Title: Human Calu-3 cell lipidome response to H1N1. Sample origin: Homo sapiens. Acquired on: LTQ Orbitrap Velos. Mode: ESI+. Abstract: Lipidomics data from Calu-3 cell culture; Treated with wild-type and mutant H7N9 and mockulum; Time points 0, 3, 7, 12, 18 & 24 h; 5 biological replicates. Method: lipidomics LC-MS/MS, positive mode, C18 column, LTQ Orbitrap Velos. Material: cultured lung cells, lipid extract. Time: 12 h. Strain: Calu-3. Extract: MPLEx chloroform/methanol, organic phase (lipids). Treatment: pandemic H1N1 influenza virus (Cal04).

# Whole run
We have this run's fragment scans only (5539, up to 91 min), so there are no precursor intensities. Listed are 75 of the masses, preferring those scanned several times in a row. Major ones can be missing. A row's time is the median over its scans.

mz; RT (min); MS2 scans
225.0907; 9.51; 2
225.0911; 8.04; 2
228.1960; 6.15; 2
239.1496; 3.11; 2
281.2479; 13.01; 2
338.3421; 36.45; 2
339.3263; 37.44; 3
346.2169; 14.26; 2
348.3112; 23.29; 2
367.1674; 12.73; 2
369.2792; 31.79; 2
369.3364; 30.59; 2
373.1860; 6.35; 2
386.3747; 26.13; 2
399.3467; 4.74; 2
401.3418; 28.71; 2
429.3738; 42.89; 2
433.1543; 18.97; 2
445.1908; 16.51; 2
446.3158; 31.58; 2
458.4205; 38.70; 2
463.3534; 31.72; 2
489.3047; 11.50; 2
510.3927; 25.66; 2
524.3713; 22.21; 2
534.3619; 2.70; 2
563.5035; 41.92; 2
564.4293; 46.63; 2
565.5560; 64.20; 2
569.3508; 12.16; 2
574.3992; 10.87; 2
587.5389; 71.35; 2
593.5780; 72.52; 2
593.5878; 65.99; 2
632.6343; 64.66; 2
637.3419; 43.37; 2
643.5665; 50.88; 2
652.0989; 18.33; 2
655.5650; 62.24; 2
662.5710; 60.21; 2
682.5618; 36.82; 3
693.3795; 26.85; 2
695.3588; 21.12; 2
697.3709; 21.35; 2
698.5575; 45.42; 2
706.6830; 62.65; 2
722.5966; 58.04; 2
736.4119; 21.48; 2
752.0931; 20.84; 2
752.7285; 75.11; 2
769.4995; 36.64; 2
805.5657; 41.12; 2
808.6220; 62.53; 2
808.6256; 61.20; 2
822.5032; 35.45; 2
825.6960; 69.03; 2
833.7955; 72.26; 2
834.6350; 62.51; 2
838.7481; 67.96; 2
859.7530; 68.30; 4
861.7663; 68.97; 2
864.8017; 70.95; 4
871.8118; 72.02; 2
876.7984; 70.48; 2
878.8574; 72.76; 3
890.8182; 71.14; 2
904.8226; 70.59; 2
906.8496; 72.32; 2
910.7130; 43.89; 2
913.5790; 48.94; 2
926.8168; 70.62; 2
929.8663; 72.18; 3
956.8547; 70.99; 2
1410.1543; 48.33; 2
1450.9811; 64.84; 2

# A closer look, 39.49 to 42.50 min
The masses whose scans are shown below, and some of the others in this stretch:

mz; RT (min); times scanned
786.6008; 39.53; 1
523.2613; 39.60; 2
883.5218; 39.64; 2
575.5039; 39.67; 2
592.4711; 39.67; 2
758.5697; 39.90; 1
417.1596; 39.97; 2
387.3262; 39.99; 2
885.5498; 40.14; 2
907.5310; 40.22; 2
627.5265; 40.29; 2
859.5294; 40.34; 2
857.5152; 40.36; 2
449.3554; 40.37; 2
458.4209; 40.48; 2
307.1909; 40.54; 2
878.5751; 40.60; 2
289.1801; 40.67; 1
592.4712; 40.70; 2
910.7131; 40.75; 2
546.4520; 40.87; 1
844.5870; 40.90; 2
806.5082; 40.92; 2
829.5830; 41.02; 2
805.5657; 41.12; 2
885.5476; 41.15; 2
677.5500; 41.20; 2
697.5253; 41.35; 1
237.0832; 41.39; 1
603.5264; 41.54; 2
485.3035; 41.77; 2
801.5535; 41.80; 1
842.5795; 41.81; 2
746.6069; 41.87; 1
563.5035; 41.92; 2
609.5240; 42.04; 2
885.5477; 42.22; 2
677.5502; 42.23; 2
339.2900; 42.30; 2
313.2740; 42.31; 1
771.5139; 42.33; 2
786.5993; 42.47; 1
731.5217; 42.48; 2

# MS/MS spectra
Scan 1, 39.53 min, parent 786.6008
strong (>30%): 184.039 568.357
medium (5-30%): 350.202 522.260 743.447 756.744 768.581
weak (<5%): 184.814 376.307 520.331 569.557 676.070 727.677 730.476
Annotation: Ion formula probably C44H85NO8P+.

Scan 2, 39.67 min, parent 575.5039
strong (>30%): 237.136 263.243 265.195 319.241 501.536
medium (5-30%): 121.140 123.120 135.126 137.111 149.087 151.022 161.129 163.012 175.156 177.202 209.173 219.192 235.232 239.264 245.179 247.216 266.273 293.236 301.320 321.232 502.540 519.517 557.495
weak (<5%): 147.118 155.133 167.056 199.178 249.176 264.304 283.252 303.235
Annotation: Ion formula probably C37H67O4+. This scan alone may not settle the call.

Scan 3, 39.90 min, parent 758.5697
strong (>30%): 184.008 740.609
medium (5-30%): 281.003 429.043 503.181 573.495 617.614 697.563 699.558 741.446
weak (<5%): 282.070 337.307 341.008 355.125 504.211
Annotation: Ion formula probably C42H81NO8P+.

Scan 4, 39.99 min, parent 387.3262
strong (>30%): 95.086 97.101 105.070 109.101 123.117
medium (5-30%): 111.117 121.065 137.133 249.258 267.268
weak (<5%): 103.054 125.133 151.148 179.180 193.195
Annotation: Ion formula C26H43O2+; adduct and structure open. Confidence 0.99.
Annotated peaks:
m/z 95.086 C7H11+
m/z 97.101 C7H13+
m/z 105.070 C8H9+
m/z 109.101 C8H13+
m/z 111.117 C8H15+
m/z 121.065 C8H9O+
m/z 123.117 C9H15+
m/z 125.133 C9H17+
m/z 137.133 C10H17+
m/z 151.148 C11H19+
m/z 249.258 C18H33+
m/z 267.268 C18H35O+

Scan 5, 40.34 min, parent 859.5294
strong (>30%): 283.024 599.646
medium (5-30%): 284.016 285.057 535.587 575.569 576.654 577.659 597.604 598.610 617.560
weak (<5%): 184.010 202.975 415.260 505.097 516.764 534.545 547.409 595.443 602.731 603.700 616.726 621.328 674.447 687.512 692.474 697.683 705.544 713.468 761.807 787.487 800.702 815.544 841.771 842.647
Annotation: Tentatively the lipid PI 34:1 (C43H81O13P, [M+Na]+).

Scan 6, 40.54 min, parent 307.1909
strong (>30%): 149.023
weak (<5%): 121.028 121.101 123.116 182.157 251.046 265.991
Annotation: Ion C18H27O4+, likely [M+H]+ of C18H26O4; structure open. Confidence 0.98. Class: Benzene and substituted derivatives.
Ranked candidates for C18H26O4 [M+H]+:
Dipentyl phthalate, CCCCCOC(=O)c1ccccc1C(=O)OCCCCC 0.28
Decyl hydrogen phthalate, CCCCCCCCCCOC(=O)c1ccccc1C(=O)O 0.05
Monoisodecyl phthalate, CC(C)CCCCCCCOC(=O)c1ccccc1C(=O)O 0.04
1-O-butyl 2-O-hexyl benzene-1,2-dicarboxylate, CCCCCCOC(=O)c1ccccc1C(=O)OCCCC 0.03
something else 0.60
Annotated peaks:
m/z 121.028 C7H5O2+
m/z 149.023 C8H5O3+

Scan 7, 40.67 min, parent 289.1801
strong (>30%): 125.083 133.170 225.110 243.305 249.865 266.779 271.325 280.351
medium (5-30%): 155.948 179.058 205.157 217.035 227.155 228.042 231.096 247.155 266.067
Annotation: Ion formula probably C18H25O3+. Another ion of the same compound would help confirm this. Some main peaks are unassigned, so the spectrum may be mixed.

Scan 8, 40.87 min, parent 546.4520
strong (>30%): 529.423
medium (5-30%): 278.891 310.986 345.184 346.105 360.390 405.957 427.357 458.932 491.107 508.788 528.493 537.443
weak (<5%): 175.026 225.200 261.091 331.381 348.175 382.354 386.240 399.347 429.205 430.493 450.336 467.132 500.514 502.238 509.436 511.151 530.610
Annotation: Ion formula probably C34H60NO4+. Confidence 0.53.
Annotated peaks:
m/z 427.357 C29H47O2+
m/z 529.423 C34H57O4+ loss of NH3

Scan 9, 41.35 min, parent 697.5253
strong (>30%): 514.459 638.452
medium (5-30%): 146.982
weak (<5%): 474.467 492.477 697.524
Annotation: [M+Na]+ of SM 32:1;O2, C37H75N2O6P. Confidence 0.97.
Annotated peaks:
m/z 146.982 C2H5NaO4P+
m/z 514.459 C32H61NNaO2+
m/z 638.452 C34H66NNaO6P+ loss of C3H9N
m/z 697.524 C37H75N2NaO6P+ precursor

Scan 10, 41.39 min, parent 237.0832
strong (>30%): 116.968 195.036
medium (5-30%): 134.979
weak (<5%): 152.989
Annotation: Reads as inorganic or metal-containing ion. Confidence 0.93.

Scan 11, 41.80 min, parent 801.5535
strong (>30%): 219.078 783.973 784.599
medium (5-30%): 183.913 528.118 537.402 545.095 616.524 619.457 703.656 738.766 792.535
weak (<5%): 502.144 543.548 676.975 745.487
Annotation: Ion formula probably C48H73N4O6+. Another ion of the same compound would help confirm this.

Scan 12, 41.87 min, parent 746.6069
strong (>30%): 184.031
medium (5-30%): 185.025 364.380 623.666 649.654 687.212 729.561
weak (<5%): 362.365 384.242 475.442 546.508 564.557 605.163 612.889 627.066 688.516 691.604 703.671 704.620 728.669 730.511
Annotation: Ion formula probably C42H85NO7P+. This scan alone may not settle the call. Confidence 0.76.
Annotated peaks:
m/z 185.025 C7H8NO3P+•
m/z 691.604 C40H84O6P+ loss of C2HNO

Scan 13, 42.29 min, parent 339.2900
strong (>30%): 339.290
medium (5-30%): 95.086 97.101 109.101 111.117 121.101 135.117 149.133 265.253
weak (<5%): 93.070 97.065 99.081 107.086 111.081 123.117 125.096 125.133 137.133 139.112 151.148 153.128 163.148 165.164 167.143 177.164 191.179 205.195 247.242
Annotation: Ion formula C21H39O3+; adduct and structure open. Confidence 1.00.
Annotated peaks:
m/z 93.070 C7H9+
m/z 95.086 C7H11+
m/z 97.065 C6H9O+
m/z 97.101 C7H13+
m/z 99.081 C6H11O+
m/z 107.086 C8H11+
m/z 109.101 C8H13+
m/z 111.081 C7H11O+
m/z 111.117 C8H15+
m/z 121.101 C9H13+
m/z 123.117 C9H15+
m/z 125.096 C8H13O+
m/z 125.133 C9H17+
m/z 135.117 C10H15+
m/z 137.133 C10H17+
m/z 139.112 C9H15O+
m/z 149.133 C11H17+
m/z 151.148 C11H19+
m/z 153.128 C10H17O+
m/z 163.148 C12H19+
m/z 165.164 C12H21+
m/z 167.143 C11H19O+
m/z 177.164 C13H21+
m/z 191.179 C14H23+
m/z 205.195 C15H25+
m/z 247.242 C18H31+ loss of C3H8O3
m/z 265.253 C18H33O+ loss of C3H6O2
m/z 339.290 C21H39O3+ precursor

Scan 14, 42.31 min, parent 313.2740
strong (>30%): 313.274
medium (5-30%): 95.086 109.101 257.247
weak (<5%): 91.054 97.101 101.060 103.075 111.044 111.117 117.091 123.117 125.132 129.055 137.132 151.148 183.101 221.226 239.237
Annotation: Ion formula C19H37O3+; adduct and structure open. Confidence 1.00. Class: Glycerolipids.
Annotated peaks:
m/z 91.054 C7H7+
m/z 95.086 C7H11+
m/z 97.101 C7H13+
m/z 101.060 C5H9O2+
m/z 103.075 C5H11O2+
m/z 109.101 C8H13+
m/z 111.044 C6H7O2+
m/z 111.117 C8H15+
m/z 117.091 C6H13O2+
m/z 123.117 C9H15+
m/z 125.132 C9H17+
m/z 129.055 C6H9O3+
m/z 137.132 C10H17+
m/z 151.148 C11H19+
m/z 221.226 C16H29+ loss of C3H8O3
m/z 239.237 C16H31O+ loss of C3H6O2
m/z 257.247 C16H33O2+ loss of C3H4O
m/z 313.274 C19H37O3+ precursor

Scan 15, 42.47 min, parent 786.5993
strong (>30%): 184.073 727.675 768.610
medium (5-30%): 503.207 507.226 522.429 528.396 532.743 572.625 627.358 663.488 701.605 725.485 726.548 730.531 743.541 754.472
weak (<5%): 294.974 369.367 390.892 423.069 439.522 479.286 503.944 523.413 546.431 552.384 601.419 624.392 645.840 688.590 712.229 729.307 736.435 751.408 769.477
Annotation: Level 3: PC 36:2 | C44H84NO8P | [M+H]+.
Annotated peaks:
m/z 184.073 C5H15NO4P+
m/z 522.429 C28H61NO5P+
m/z 688.590 C43H78NO5+
m/z 726.548 C41H77NO7P+ loss of C3H8O

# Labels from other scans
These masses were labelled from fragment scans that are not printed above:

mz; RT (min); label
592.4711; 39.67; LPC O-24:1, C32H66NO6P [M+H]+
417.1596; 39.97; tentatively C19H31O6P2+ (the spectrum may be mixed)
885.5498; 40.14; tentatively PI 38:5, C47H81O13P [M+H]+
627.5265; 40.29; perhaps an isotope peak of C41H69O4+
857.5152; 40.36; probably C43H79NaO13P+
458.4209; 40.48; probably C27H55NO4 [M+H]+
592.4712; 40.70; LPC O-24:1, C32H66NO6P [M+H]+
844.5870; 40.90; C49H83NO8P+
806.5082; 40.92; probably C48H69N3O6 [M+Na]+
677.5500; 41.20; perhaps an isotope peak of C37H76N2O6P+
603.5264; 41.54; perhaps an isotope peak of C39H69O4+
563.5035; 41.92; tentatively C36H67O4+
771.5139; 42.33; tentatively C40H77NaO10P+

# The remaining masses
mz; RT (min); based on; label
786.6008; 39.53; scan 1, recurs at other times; tentatively C44H85NO8P+ (perhaps background, or a peak's tail)
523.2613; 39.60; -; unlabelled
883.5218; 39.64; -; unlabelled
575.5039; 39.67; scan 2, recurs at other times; tentatively C37H67O4+ (perhaps background, or a peak's tail)
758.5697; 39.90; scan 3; tentatively C42H81NO8P+
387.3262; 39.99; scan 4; C26H43O2+
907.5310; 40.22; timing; probably [M+Na]+ of the molecule that gives 885.5498 (tentatively PI 38:5)
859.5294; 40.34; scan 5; tentatively PI 34:1, C43H81O13P [M+Na]+
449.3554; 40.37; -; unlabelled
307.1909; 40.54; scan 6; probably C18H26O4 [M+H]+
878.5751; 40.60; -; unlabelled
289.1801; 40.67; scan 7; tentatively C18H25O3+ (the spectrum may be mixed)
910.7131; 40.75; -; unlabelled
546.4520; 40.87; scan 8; tentatively C34H60NO4+
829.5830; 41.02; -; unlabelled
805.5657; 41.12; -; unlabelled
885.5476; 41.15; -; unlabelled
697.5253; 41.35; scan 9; SM 32:1;O2, C37H75N2O6P [M+Na]+
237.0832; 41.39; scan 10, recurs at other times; probably an inorganic or metal-containing ion (perhaps background, or a peak's tail)
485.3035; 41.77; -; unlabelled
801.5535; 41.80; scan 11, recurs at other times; tentatively C48H73N4O6+ (perhaps background, or a peak's tail)
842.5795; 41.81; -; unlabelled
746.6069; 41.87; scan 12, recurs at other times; tentatively C42H85NO7P+ (perhaps background, or a peak's tail)
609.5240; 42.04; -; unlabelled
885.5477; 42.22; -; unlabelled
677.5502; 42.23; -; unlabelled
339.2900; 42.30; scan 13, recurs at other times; C21H39O3+ (perhaps background, or a peak's tail)
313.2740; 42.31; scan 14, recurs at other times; C19H37O3+ (perhaps background, or a peak's tail)
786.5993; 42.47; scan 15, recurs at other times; PC 36:2, C44H84NO8P [M+H]+ (perhaps background, or a peak's tail)
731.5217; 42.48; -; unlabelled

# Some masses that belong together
- At 40.14 min, 2 masses probably come from one molecule, tentatively PI 38:5 (C47H81O13P): 885.5498 [M+H]+ and 907.5310 [M+Na]+.